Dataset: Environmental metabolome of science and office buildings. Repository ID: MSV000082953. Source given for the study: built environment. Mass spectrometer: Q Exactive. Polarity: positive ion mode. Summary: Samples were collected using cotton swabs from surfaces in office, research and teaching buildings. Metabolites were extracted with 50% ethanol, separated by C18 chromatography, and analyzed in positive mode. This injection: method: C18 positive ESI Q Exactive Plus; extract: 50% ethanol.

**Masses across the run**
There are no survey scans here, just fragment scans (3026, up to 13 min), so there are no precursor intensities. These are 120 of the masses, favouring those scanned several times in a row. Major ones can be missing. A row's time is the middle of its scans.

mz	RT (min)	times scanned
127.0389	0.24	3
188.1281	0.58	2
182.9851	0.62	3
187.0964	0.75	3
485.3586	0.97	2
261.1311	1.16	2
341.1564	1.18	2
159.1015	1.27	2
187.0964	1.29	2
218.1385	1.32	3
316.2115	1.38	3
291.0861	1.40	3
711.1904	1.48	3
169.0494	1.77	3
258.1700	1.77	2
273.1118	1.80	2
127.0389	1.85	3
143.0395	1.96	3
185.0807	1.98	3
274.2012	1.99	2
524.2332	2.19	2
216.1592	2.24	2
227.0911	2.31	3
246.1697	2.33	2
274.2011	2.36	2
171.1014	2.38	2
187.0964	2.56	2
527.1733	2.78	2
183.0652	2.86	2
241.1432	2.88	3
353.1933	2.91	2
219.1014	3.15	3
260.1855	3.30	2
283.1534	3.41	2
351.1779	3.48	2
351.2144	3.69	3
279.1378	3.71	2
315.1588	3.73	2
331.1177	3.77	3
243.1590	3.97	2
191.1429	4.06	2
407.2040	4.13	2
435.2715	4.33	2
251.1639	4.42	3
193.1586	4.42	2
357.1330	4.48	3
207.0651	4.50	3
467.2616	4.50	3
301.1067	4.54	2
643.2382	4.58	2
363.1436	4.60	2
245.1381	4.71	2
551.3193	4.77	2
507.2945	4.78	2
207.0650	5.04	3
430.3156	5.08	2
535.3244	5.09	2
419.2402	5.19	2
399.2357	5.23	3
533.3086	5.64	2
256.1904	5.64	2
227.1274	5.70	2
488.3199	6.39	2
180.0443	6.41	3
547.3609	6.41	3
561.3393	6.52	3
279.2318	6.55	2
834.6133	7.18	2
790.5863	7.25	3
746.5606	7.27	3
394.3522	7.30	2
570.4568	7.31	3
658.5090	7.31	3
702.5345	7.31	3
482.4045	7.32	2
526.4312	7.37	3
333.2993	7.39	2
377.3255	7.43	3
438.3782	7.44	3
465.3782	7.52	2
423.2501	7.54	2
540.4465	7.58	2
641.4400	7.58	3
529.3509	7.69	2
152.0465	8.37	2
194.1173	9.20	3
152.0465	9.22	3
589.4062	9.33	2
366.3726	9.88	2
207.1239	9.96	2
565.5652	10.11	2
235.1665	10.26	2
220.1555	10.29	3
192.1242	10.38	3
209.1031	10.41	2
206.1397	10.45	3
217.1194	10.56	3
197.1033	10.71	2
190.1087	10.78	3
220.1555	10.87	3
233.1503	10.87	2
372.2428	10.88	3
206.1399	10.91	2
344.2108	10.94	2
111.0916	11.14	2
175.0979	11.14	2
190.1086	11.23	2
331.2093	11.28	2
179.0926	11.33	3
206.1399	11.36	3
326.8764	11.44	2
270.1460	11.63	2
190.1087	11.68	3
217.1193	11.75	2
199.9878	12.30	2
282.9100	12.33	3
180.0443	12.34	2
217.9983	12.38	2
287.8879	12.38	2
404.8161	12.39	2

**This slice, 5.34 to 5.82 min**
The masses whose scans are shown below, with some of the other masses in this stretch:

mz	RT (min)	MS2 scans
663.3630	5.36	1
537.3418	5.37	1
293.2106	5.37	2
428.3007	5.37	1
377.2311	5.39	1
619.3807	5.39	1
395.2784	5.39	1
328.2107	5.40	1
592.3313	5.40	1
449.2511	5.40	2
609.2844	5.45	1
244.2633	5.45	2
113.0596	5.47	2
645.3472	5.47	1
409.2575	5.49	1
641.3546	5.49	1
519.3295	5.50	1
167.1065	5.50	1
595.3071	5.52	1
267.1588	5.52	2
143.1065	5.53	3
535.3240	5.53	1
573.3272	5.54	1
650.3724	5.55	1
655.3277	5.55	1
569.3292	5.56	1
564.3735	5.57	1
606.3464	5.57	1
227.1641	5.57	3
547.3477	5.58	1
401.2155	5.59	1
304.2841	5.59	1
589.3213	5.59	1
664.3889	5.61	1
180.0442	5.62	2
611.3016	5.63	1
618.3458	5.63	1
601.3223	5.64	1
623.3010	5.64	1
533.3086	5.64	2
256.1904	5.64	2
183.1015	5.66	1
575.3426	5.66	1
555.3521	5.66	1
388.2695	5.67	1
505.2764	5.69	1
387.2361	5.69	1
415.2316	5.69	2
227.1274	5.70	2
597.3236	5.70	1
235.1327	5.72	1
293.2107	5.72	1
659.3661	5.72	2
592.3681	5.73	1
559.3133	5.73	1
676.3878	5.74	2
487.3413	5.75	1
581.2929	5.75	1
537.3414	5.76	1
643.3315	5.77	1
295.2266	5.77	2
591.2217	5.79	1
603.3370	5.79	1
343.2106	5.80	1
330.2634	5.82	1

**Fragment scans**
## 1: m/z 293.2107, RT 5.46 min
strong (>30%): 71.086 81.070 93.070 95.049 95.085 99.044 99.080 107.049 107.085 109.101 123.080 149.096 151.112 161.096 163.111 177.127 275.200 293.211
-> Ion formula C18H29O3+; adduct and structure open.
Fragment ions: 293.211 = C18H29O3+ precursor | 275.200 = C18H27O2+ (loss of H2O) | 177.127 = C12H17O+ (loss of C6H12O2) | 163.111 = C11H15O+ (loss of C7H14O2) | 161.096 = C11H13O+ (loss of C7H16O2) | 151.112 = C10H15O+ (loss of C8H14O2) | 149.096 = C10H13O+ (loss of C8H16O2) | 109.101 = C8H13+ (loss of C10H16O3) | 107.085 = C8H11+ (loss of C10H18O3) | 107.049 = C7H7O+ (loss of C11H22O2) | 99.080 = C6H11O+ (loss of C12H18O2) | 99.044 = C5H7O2+ (loss of C13H22O) | 95.085 = C7H11+ (loss of C11H18O3) | 95.049 = C6H7O+ (loss of C12H22O2) | 93.070 = C7H9+ | 81.070 = C6H9+ | 71.086 = C5H11+

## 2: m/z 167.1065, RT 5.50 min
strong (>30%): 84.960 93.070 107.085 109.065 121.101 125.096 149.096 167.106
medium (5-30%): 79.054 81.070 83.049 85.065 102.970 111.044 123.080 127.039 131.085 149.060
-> Ion formula C10H15O2+; adduct and structure open.
Fragment ions: 167.106 = C10H15O2+ precursor | 149.096 = C10H13O+ (loss of H2O) | 131.085 = C10H11+ (loss of 2 H2O) | 125.096 = C8H13O+ (loss of C2H2O) | 121.101 = C9H13+ (loss of CH2O2) | 111.044 = C6H7O2+ (loss of C4H8) | 109.065 = C7H9O+ (loss of C3H6O) | 107.085 = C8H11+ (loss of C2H4O2) | 93.070 = C7H9+ (loss of C3H6O2) | 85.065 = C5H9O+ (loss of C5H6O) | 83.049 = C5H7O+ (loss of C5H8O) | 81.070 = C6H9+ (loss of C4H6O2) | 79.054 = C6H7+ (loss of C4H8O2)

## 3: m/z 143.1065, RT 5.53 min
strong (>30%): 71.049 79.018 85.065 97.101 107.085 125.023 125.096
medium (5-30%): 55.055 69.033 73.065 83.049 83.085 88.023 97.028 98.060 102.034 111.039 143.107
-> Ion formula C8H15O2+; adduct and structure open.
Fragment ions: 143.107 = C8H15O2+ precursor | 125.096 = C8H13O+ (loss of H2O) | 107.085 = C8H11+ (loss of 2 H2O) | 97.101 = C7H13+ (loss of CH2O2) | 85.065 = C5H9O+ (loss of C3H6O) | 83.085 = C6H11+ (loss of C2H4O2) | 83.049 = C5H7O+ (loss of C3H8O) | 73.065 = C4H9O+ (loss of C4H6O) | 71.049 = C4H7O+ (loss of C4H8O) | 69.033 = C4H5O+ (loss of C4H10O) | 55.055 = C4H7+ (loss of C4H8O2)

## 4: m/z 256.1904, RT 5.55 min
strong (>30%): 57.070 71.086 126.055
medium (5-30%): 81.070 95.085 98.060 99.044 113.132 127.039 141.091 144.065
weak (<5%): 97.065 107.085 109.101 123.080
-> Ion formula C14H26NO3+; adduct and structure open.
Fragment ions: 144.065 = C6H10NO3+ (loss of C8H16) | 141.091 = C8H13O2+ (loss of C6H13NO) | 127.039 = C6H7O3+ (loss of C8H19N) | 126.055 = C6H8NO2+ (loss of C8H18O) | 113.132 = C8H17+ (loss of C6H9NO3) | 109.101 = C8H13+ (loss of C6H13NO3) | 99.044 = C5H7O2+ (loss of C9H19NO) | 98.060 = C5H8NO+ (loss of C9H18O2) | 95.085 = C7H11+ (loss of C7H15NO3) | 81.070 = C6H9+ (loss of C8H17NO3) | 71.086 = C5H11+ (loss of C9H15NO3) | 57.070 = C4H9+ (loss of C10H17NO3)

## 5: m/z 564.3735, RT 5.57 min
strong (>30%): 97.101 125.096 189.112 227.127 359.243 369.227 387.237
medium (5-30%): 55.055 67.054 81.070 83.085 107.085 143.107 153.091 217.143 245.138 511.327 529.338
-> C28H54NO10+; most likely C28H50O10 as [M+NH4]+. No structure assigned.
Fragment ions: 529.338 = C28H49O9+ (loss of H2O + NH3) | 511.327 = C28H47O8+ (loss of 2 H2O + NH3) | 387.237 = C20H35O7+ (loss of C8H19NO3) | 359.243 = C19H35O6+ | 245.138 = C12H21O5+ | 227.127 = C12H19O4+ | 217.143 = C11H21O4+ | 189.112 = C9H17O4+ | 153.091 = C9H13O2+ | 143.107 = C8H15O2+ | 125.096 = C8H13O+ | 107.085 = C8H11+ | 97.101 = C7H13+ | 83.085 = C6H11+ | 81.070 = C6H9+ | 67.054 = C5H7+ | 55.055 = C4H7+

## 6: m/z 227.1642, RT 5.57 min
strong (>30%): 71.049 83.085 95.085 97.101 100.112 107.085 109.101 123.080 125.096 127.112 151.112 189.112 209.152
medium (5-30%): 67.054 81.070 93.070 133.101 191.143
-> Ion formula C13H23O3+; adduct and structure open.
Fragment ions: 191.143 = C13H19O+ (loss of 2 H2O) | 151.112 = C10H15O+ (loss of C3H8O2) | 133.101 = C10H13+ | 127.112 = C8H15O+ (loss of C5H8O2) | 125.096 = C8H13O+ (loss of C5H10O2) | 109.101 = C8H13+ (loss of C5H10O3) | 107.085 = C8H11+ (loss of C5H12O3) | 97.101 = C7H13+ (loss of C6H10O3) | 95.085 = C7H11+ (loss of C6H12O3) | 93.070 = C7H9+ (loss of C6H14O3) | 83.085 = C6H11+ (loss of C7H12O3) | 81.070 = C6H9+ (loss of C7H14O3) | 71.049 = C4H7O+ (loss of C9H16O2) | 67.054 = C5H7+ (loss of C8H16O3)

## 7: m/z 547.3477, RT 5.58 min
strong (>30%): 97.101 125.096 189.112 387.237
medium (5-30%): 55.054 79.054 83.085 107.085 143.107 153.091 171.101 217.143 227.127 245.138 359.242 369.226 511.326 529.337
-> Elutes with scan 5, and together they fit one molecule, C28H50O10, as [M+NH4]+ there and [M+H]+ here. The ion is then C28H51O10+.
Fragment ions: 529.337 = C28H49O9+ (loss of H2O) | 511.326 = C28H47O8+ (loss of 2 H2O) | 387.237 = C20H35O7+ (loss of C8H16O3) | 369.226 = C20H33O6+ (loss of C8H18O4) | 359.242 = C19H35O6+ (loss of C9H16O4) | 245.138 = C12H21O5+ | 227.127 = C12H19O4+ | 217.143 = C11H21O4+ | 189.112 = C9H17O4+ | 171.101 = C9H15O3+ | 153.091 = C9H13O2+ | 143.107 = C8H15O2+ | 125.096 = C8H13O+ | 107.085 = C8H11+ | 97.101 = C7H13+ | 83.085 = C6H11+ | 79.054 = C6H7+ | 55.054 = C4H7+

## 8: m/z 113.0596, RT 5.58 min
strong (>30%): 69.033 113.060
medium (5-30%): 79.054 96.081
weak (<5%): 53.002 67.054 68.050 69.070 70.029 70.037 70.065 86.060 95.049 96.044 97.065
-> Ion formula C6H9O2+; adduct and structure open. Possibly formed in the source.
Fragment ions: 113.060 = C6H9O2+ precursor | 69.070 = C5H9+ (loss of CO2) | 69.033 = C4H5O+ (loss of C2H4O) | 67.054 = C5H7+ (loss of CH2O2)

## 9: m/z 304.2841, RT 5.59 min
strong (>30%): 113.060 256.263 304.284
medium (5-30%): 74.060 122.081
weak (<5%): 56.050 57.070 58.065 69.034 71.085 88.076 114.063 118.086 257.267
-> Ion formula C17H38NO3+; adduct and structure open. Class: Organonitrogen compounds.
Fragment ions: 304.284 = C17H38NO3+ precursor | 256.263 = C16H34NO+ (loss of CH4O2) | 122.081 = C4H12NO3+ (loss of C13H26) | 118.086 = C5H12NO2+ (loss of C12H26O) | 113.060 = C6H9O2+ | 88.076 = C4H10NO+ | 74.060 = C3H8NO+ | 69.034 = C4H5O+ | 58.065 = C3H8N+ | 56.050 = C3H6N+

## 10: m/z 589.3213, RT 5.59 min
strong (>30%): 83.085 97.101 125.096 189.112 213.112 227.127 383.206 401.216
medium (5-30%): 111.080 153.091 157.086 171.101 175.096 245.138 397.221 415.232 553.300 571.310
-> Ion formula C29H49O12+; adduct and structure open. Class: Glycerolipids.
Fragment ions: 571.310 = C29H47O11+ (loss of H2O) | 553.300 = C29H45O10+ (loss of 2 H2O) | 415.232 = C21H35O8+ (loss of C8H14O4) | 401.216 = C20H33O8+ (loss of C9H16O4) | 397.221 = C21H33O7+ (loss of C8H16O5) | 383.206 = C20H31O7+ | 245.138 = C12H21O5+ | 227.127 = C12H19O4+ | 213.112 = C11H17O4+ | 189.112 = C9H17O4+ | 175.096 = C8H15O4+ | 171.101 = C9H15O3+ | 157.086 = C8H13O3+ | 153.091 = C9H13O2+ | 125.096 = C8H13O+ | 111.080 = C7H11O+ | 97.101 = C7H13+ | 83.085 = C6H11+

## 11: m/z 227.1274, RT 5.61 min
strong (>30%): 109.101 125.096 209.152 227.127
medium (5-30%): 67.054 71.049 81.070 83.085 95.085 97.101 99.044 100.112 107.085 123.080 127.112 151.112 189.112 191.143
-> Ion formula C12H19O4+; adduct and structure open.
Fragment ions: 227.127 = C12H19O4+ precursor | 189.112 = C9H17O4+ (loss of C3H2) | 151.112 = C10H15O+ (loss of C2H4O3) | 127.112 = C8H15O+ (loss of C4H4O3) | 125.096 = C8H13O+ (loss of C4H6O3) | 109.101 = C8H13+ (loss of C4H6O4) | 107.085 = C8H11+ (loss of C4H8O4) | 99.044 = C5H7O2+ (loss of C7H12O2) | 97.101 = C7H13+ (loss of C5H6O4) | 95.085 = C7H11+ (loss of C5H8O4) | 83.085 = C6H11+ (loss of C6H8O4) | 81.070 = C6H9+ (loss of C6H10O4) | 71.049 = C4H7O+ (loss of C8H12O3) | 67.054 = C5H7+ (loss of C7H12O4)

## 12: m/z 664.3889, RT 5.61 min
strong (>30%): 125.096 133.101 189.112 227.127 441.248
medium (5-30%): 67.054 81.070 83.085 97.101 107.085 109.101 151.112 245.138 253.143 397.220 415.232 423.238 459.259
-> C32H58NO13+; most likely C32H54O13 as [M+NH4]+. No structure assigned.
Fragment ions: 459.259 = C23H39O9+ | 441.248 = C23H37O8+ | 415.232 = C21H35O8+ | 253.143 = C14H21O4+ | 245.138 = C12H21O5+ | 227.127 = C12H19O4+ | 189.112 = C9H17O4+ | 151.112 = C10H15O+ | 133.101 = C10H13+ | 125.096 = C8H13O+ | 109.101 = C8H13+ | 107.085 = C8H11+ | 97.101 = C7H13+ | 83.085 = C6H11+ | 81.070 = C6H9+ | 67.054 = C5H7+

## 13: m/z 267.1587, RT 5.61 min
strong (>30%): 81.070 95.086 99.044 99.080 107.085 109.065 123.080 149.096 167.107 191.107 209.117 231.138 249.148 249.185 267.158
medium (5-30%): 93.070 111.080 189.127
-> Ion formula C15H23O4+; adduct and structure open.
Fragment ions: 267.158 = C15H23O4+ precursor | 249.148 = C15H21O3+ (loss of H2O) | 231.138 = C15H19O2+ (loss of 2 H2O) | 209.117 = C12H17O3+ (loss of C3H6O) | 191.107 = C12H15O2+ (loss of C3H8O2) | 189.127 = C13H17O+ (loss of C2H6O3) | 167.107 = C10H15O2+ (loss of C5H8O2) | 149.096 = C10H13O+ (loss of C5H10O3) | 111.080 = C7H11O+ (loss of C8H12O3) | 109.065 = C7H9O+ (loss of C8H14O3) | 107.085 = C8H11+ (loss of C7H12O4) | 99.080 = C6H11O+ (loss of C9H12O3) | 99.044 = C5H7O2+ (loss of C10H16O2) | 95.086 = C7H11+ (loss of C8H12O4) | 93.070 = C7H9+ (loss of C8H14O4) | 81.070 = C6H9+ (loss of C9H14O4)

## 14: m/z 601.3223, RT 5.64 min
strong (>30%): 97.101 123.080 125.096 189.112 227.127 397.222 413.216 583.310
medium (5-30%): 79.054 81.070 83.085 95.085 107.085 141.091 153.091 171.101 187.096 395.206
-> C30H49O12+; most likely C30H48O12 as [M+H]+. No structure assigned.
Fragment ions: 583.310 = C30H47O11+ (loss of H2O) | 413.216 = C21H33O8+ (loss of C9H16O4) | 397.222 = C21H33O7+ | 395.206 = C21H31O7+ | 227.127 = C12H19O4+ | 189.112 = C9H17O4+ | 187.096 = C9H15O4+ | 171.101 = C9H15O3+ | 153.091 = C9H13O2+ | 141.091 = C8H13O2+ | 125.096 = C8H13O+ | 107.085 = C8H11+ | 97.101 = C7H13+ | 95.085 = C7H11+ | 83.085 = C6H11+ | 81.070 = C6H9+ | 79.054 = C6H7+

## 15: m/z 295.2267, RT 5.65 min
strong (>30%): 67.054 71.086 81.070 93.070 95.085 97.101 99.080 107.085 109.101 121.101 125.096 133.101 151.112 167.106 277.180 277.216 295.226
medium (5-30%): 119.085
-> Ion formula C18H31O3+; adduct and structure open.
Fragment ions: 295.226 = C18H31O3+ precursor | 277.216 = C18H29O2+ (loss of H2O) | 167.106 = C10H15O2+ (loss of C8H16O) | 151.112 = C10H15O+ (loss of C8H16O2) | 133.101 = C10H13+ (loss of C8H18O3) | 125.096 = C8H13O+ (loss of C10H18O2) | 121.101 = C9H13+ (loss of C9H18O3) | 119.085 = C9H11+ (loss of C9H20O3) | 109.101 = C8H13+ (loss of C10H18O3) | 107.085 = C8H11+ (loss of C10H20O3) | 99.080 = C6H11O+ (loss of C12H20O2) | 97.101 = C7H13+ (loss of C11H18O3) | 95.085 = C7H11+ | 93.070 = C7H9+ | 81.070 = C6H9+ | 71.086 = C5H11+ | 67.054 = C5H7+

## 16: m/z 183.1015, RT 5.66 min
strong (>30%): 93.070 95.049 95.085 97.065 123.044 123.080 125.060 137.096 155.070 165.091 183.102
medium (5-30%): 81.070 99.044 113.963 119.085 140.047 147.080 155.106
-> Ion formula C10H15O3+; adduct and structure open.
Fragment ions: 183.102 = C10H15O3+ precursor | 165.091 = C10H13O2+ (loss of H2O) | 155.106 = C9H15O2+ (loss of CO) | 155.070 = C8H11O3+ (loss of C2H4) | 147.080 = C10H11O+ (loss of 2 H2O) | 140.047 = C7H8O3+• | 137.096 = C9H13O+ (loss of CH2O2) | 125.060 = C7H9O2+ (loss of C3H6O) | 123.044 = C7H7O2+ (loss of C3H8O) | 119.085 = C9H11+ (loss of CH2O2 + H2O) | 99.044 = C5H7O2+ (loss of C5H8O) | 97.065 = C6H9O+ (loss of C4H6O2) | 95.085 = C7H11+ (loss of C3H4O3) | 95.049 = C6H7O+ (loss of C4H8O2) | 93.070 = C7H9+ (loss of C3H6O3) | 81.070 = C6H9+ (loss of C4H6O3)

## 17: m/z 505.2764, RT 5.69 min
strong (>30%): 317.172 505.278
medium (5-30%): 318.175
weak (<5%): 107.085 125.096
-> C26H42NaO8+; most likely C26H42O8 as [M+Na]+. No structure assigned.
Fragment ions: 505.278 = C26H42NaO8+ precursor | 317.172 = C17H26NaO4+ (loss of C9H16O4)

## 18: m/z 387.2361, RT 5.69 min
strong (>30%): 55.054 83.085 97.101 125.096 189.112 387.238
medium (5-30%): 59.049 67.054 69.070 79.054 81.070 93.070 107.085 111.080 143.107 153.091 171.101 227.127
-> Ion formula C20H35O7+; adduct and structure open.
Fragment ions: 387.238 = C20H35O7+ precursor | 227.127 = C12H19O4+ (loss of C8H16O3) | 189.112 = C9H17O4+ (loss of C11H18O3) | 171.101 = C9H15O3+ | 153.091 = C9H13O2+ | 143.107 = C8H15O2+ | 125.096 = C8H13O+ | 111.080 = C7H11O+ | 107.085 = C8H11+ | 97.101 = C7H13+ | 93.070 = C7H9+ | 83.085 = C6H11+ | 81.070 = C6H9+ | 79.054 = C6H7+ | 69.070 = C5H9+ | 67.054 = C5H7+ | 59.049 = C3H7O+ | 55.054 = C4H7+

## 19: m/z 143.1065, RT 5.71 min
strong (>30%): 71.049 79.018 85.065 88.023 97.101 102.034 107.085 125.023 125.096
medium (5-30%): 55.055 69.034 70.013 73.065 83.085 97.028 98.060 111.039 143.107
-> C8H15O2+; most likely C8H14O2 as [M+H]+. No structure assigned.
Fragment ions: 143.107 = C8H15O2+ precursor | 125.096 = C8H13O+ (loss of H2O) | 107.085 = C8H11+ (loss of 2 H2O) | 97.101 = C7H13+ (loss of CH2O2) | 85.065 = C5H9O+ (loss of C3H6O) | 83.085 = C6H11+ (loss of C2H4O2) | 73.065 = C4H9O+ (loss of C4H6O) | 71.049 = C4H7O+ (loss of C4H8O) | 69.034 = C4H5O+ (loss of C4H10O) | 55.055 = C4H7+ (loss of C4H8O2)

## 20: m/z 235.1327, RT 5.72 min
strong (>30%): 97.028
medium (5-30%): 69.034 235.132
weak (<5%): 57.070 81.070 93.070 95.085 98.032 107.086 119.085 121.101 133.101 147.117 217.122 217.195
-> Ion formula C14H19O3+; adduct and structure open.
Fragment ions: 235.132 = C14H19O3+ precursor | 107.086 = C8H11+ (loss of C6H8O3) | 97.028 = C5H5O2+ (loss of C9H14O) | 95.085 = C7H11+ (loss of C7H8O3) | 81.070 = C6H9+ (loss of C8H10O3) | 69.034 = C4H5O+ (loss of C10H14O2)

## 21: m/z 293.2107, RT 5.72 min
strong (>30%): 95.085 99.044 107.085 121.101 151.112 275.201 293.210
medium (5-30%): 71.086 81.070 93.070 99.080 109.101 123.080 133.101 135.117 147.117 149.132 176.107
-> Ion formula C18H29O3+; adduct and structure open. Class: Fatty Acyls.
Fragment ions: 293.210 = C18H29O3+ precursor | 275.201 = C18H27O2+ (loss of H2O) | 151.112 = C10H15O+ (loss of C8H14O2) | 149.132 = C11H17+ (loss of C7H12O3) | 147.117 = C11H15+ (loss of C7H14O3) | 135.117 = C10H15+ (loss of C8H14O3) | 133.101 = C10H13+ (loss of C8H16O3) | 121.101 = C9H13+ (loss of C9H16O3) | 109.101 = C8H13+ (loss of C10H16O3) | 107.085 = C8H11+ (loss of C10H18O3) | 99.080 = C6H11O+ (loss of C12H18O2) | 99.044 = C5H7O2+ (loss of C13H22O) | 95.085 = C7H11+ (loss of C11H18O3) | 93.070 = C7H9+ | 81.070 = C6H9+ | 71.086 = C5H11+

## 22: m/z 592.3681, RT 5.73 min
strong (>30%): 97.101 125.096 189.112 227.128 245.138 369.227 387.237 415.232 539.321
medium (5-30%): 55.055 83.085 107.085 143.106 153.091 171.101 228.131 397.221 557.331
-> C29H54NO11+; most likely C29H50O11 as [M+NH4]+. No structure assigned.
Fragment ions: 557.331 = C29H49O10+ (loss of H2O + NH3) | 539.321 = C29H47O9+ (loss of 2 H2O + NH3) | 415.232 = C21H35O8+ (loss of C8H19NO3) | 387.237 = C20H35O7+ | 369.227 = C20H33O6+ | 245.138 = C12H21O5+ | 227.128 = C12H19O4+ | 189.112 = C9H17O4+ | 171.101 = C9H15O3+ | 153.091 = C9H13O2+ | 143.106 = C8H15O2+ | 125.096 = C8H13O+ | 107.085 = C8H11+ | 97.101 = C7H13+ | 83.085 = C6H11+ | 55.055 = C4H7+

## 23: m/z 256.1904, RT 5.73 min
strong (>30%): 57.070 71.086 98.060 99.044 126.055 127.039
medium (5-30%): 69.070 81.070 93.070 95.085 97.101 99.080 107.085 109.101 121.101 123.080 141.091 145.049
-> C14H26NO3+; most likely C14H25NO3 as [M+H]+. No structure assigned.
Fragment ions: 141.091 = C8H13O2+ (loss of C6H13NO) | 127.039 = C6H7O3+ (loss of C8H19N) | 126.055 = C6H8NO2+ (loss of C8H18O) | 121.101 = C9H13+ (loss of C5H13NO3) | 109.101 = C8H13+ (loss of C6H13NO3) | 107.085 = C8H11+ (loss of C6H15NO3) | 99.080 = C6H11O+ (loss of C8H15NO2) | 99.044 = C5H7O2+ (loss of C9H19NO) | 98.060 = C5H8NO+ (loss of C9H18O2) | 97.101 = C7H13+ (loss of C7H13NO3) | 95.085 = C7H11+ (loss of C7H15NO3) | 93.070 = C7H9+ (loss of C7H17NO3) | 81.070 = C6H9+ (loss of C8H17NO3) | 71.086 = C5H11+ (loss of C9H15NO3) | 69.070 = C5H9+ (loss of C9H17NO3) | 57.070 = C4H9+ (loss of C10H17NO3)

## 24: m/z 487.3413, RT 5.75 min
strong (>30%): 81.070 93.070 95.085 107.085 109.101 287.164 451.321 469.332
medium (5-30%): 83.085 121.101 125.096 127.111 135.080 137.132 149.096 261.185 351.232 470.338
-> Ion formula C30H47O5+; adduct and structure open. Class: Prenol lipids.
Fragment ions: 469.332 = C30H45O4+ (loss of H2O) | 451.321 = C30H43O3+ (loss of 2 H2O) | 287.164 = C18H23O3+ | 261.185 = C17H25O2+ | 149.096 = C10H13O+ | 137.132 = C10H17+ | 135.080 = C9H11O+ | 127.111 = C8H15O+ | 125.096 = C8H13O+ | 121.101 = C9H13+ | 109.101 = C8H13+ | 107.085 = C8H11+ | 95.085 = C7H11+ | 93.070 = C7H9+ | 83.085 = C6H11+ | 81.070 = C6H9+

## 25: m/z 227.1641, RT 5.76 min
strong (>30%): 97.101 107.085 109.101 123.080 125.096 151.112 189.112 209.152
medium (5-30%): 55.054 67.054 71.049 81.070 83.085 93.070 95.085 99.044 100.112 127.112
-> Ion formula C13H23O3+; adduct and structure open.
Fragment ions: 151.112 = C10H15O+ (loss of C3H8O2) | 127.112 = C8H15O+ (loss of C5H8O2) | 125.096 = C8H13O+ (loss of C5H10O2) | 109.101 = C8H13+ (loss of C5H10O3) | 107.085 = C8H11+ (loss of C5H12O3) | 99.044 = C5H7O2+ (loss of C8H16O) | 97.101 = C7H13+ (loss of C6H10O3) | 95.085 = C7H11+ (loss of C6H12O3) | 93.070 = C7H9+ (loss of C6H14O3) | 83.085 = C6H11+ (loss of C7H12O3) | 81.070 = C6H9+ (loss of C7H14O3) | 71.049 = C4H7O+ (loss of C9H16O2) | 67.054 = C5H7+ (loss of C8H16O3) | 55.054 = C4H7+ (loss of C9H16O3)

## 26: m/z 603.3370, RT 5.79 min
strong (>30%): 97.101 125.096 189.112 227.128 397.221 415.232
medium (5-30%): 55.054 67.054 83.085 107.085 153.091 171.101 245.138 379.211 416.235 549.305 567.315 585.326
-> Ion formula C30H51O12+; adduct and structure open.
Fragment ions: 585.326 = C30H49O11+ (loss of H2O) | 567.315 = C30H47O10+ (loss of 2 H2O) | 549.305 = C30H45O9+ (loss of 3 H2O) | 415.232 = C21H35O8+ (loss of C9H16O4) | 397.221 = C21H33O7+ | 379.211 = C21H31O6+ | 245.138 = C12H21O5+ | 227.128 = C12H19O4+ | 189.112 = C9H17O4+ | 171.101 = C9H15O3+ | 153.091 = C9H13O2+ | 125.096 = C8H13O+ | 107.085 = C8H11+ | 97.101 = C7H13+ | 83.085 = C6H11+ | 67.054 = C5H7+ | 55.054 = C4H7+

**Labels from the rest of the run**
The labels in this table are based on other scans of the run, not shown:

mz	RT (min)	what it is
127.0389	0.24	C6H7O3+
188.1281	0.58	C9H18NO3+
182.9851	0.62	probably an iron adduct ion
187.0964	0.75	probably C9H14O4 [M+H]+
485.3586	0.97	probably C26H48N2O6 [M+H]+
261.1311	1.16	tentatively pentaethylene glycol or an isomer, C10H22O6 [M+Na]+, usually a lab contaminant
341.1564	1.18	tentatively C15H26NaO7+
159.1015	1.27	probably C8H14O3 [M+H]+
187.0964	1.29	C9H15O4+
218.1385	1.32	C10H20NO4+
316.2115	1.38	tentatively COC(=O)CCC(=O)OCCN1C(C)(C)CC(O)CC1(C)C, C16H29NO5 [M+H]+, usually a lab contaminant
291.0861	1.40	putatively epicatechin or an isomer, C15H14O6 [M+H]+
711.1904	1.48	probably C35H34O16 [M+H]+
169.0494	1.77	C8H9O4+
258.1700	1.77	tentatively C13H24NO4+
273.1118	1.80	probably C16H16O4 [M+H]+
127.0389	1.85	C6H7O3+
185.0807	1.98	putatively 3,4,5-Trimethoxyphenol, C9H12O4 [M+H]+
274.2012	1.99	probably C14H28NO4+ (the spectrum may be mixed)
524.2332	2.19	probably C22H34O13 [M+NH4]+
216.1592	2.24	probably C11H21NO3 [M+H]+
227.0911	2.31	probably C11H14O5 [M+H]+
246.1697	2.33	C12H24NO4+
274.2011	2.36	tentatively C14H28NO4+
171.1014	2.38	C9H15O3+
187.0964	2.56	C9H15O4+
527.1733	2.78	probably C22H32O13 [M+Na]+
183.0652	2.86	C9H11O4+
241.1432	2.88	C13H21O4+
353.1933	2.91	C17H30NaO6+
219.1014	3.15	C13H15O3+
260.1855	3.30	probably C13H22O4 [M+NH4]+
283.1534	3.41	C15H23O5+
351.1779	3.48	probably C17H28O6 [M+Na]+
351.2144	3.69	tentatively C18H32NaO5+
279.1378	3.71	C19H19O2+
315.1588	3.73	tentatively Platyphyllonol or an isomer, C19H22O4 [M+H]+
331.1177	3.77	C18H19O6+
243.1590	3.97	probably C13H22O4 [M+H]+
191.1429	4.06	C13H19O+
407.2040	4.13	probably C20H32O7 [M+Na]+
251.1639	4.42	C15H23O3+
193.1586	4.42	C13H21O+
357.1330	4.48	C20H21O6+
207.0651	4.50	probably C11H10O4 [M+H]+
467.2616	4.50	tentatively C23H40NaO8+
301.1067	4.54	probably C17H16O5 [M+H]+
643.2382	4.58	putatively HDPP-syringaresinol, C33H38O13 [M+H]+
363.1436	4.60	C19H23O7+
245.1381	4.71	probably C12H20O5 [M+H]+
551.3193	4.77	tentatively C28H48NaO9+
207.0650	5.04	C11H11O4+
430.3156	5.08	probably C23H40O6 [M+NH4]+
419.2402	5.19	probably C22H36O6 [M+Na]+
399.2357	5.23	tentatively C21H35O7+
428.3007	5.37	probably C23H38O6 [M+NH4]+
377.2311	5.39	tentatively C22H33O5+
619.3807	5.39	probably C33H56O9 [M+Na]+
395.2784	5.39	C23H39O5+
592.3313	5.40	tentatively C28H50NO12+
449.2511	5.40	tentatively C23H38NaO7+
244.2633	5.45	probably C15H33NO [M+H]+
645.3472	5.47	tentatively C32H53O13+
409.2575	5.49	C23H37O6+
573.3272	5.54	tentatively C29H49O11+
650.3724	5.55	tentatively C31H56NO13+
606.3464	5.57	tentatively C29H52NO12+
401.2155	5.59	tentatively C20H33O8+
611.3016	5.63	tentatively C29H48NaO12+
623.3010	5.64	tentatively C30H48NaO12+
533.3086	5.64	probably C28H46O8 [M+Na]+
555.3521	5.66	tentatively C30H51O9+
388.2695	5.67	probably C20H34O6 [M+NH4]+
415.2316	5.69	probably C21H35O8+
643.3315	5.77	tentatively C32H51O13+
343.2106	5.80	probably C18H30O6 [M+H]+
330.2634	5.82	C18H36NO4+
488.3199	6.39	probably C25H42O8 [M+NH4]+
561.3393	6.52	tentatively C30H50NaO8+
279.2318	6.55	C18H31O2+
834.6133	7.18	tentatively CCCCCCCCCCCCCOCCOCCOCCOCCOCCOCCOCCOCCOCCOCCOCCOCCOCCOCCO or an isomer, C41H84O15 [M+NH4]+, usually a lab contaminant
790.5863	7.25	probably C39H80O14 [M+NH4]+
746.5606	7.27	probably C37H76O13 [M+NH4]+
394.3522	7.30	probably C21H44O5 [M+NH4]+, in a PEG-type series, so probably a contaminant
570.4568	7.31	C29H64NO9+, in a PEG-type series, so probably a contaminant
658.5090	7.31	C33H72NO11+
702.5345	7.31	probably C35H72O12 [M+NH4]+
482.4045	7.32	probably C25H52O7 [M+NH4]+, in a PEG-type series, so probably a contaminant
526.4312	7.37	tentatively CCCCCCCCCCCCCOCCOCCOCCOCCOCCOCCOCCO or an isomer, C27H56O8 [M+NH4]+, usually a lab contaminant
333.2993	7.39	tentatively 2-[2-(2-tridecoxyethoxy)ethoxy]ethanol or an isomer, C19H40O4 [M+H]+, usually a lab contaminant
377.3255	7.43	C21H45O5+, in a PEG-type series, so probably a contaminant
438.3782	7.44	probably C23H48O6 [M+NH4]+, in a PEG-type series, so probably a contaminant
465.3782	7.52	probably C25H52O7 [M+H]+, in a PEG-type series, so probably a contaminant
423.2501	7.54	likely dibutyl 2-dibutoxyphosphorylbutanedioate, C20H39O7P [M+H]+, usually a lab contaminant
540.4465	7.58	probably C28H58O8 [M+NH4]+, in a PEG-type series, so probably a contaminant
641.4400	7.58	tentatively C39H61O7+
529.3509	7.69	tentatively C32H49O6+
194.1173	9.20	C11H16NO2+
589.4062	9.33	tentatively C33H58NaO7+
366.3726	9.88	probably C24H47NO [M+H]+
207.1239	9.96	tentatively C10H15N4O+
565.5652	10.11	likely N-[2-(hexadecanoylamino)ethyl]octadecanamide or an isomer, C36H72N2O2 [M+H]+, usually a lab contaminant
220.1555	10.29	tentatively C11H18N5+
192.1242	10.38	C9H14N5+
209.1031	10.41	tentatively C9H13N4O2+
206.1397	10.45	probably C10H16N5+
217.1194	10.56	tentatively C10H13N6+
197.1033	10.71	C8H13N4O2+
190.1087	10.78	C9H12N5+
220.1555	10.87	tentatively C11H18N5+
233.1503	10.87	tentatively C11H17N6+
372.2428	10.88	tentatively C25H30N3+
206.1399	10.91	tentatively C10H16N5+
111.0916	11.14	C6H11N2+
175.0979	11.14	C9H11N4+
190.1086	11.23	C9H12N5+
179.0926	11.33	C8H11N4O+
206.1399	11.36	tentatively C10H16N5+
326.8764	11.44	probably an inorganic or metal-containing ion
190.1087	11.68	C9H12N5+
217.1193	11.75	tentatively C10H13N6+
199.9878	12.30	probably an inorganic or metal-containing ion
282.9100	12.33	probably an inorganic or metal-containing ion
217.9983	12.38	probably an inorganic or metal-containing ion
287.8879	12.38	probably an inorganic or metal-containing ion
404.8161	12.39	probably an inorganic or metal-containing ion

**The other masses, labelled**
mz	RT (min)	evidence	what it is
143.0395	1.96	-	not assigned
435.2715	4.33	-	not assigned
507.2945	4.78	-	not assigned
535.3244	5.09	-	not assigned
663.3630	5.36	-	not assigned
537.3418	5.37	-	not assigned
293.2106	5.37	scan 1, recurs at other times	C18H29O3+ (perhaps background, or a peak's tail)
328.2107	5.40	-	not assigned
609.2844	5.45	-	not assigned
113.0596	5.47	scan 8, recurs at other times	C6H9O2+ (perhaps background, or a peak's tail)
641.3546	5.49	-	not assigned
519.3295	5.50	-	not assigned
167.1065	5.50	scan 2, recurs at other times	C10H15O2+ (perhaps background, or a peak's tail)
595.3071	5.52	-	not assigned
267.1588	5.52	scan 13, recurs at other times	C15H23O4+ (perhaps background, or a peak's tail)
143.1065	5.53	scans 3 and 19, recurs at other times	probably C8H14O2 [M+H]+ (perhaps background, or a peak's tail)
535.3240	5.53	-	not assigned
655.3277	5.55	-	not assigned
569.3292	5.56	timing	probably [M+Na]+ of the molecule that gives 547.3477 (C28H50O10)
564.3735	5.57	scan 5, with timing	probably [M+NH4]+ of the molecule that gives 547.3477 (C28H50O10)
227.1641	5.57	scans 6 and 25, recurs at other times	C13H23O3+ (perhaps background, or a peak's tail)
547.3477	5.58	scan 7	probably C28H50O10 [M+H]+
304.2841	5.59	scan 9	C17H38NO3+
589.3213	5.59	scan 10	C29H49O12+
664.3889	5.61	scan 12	probably C32H54O13 [M+NH4]+
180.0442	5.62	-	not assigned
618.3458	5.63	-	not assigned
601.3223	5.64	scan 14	probably C30H48O12 [M+H]+
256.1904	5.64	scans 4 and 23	probably C14H25NO3 [M+H]+
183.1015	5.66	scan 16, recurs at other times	C10H15O3+ (perhaps background, or a peak's tail)
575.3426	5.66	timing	probably [M+H]+ of the molecule that gives 592.3681 (C29H50O11)
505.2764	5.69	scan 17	probably C26H42O8 [M+Na]+
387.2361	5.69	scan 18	C20H35O7+
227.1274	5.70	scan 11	C12H19O4+
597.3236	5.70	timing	probably [M+Na]+ of the molecule that gives 592.3681 (C29H50O11)
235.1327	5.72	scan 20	C14H19O3+
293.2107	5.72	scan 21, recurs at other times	C18H29O3+ (perhaps background, or a peak's tail)
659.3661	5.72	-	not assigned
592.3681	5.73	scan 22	probably C29H50O11 [M+NH4]+
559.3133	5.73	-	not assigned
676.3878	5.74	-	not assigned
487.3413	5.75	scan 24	C30H47O5+
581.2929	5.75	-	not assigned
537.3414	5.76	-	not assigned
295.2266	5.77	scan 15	C18H31O3+
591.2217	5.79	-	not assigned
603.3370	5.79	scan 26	C30H51O12+
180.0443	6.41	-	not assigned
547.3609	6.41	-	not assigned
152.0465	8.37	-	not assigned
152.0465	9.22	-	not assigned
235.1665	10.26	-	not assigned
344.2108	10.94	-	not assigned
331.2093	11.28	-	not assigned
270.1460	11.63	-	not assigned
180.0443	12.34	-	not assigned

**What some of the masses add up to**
- At 5.58 min, 3 masses probably come from one molecule, C28H50O10: 547.3477 [M+H]+, 569.3292 [M+Na]+ and 564.3735 [M+NH4]+.
- At 5.73 min, 3 masses probably come from one molecule, C29H50O11: 592.3681 [M+NH4]+, 575.3426 [M+H]+ and 597.3236 [M+Na]+.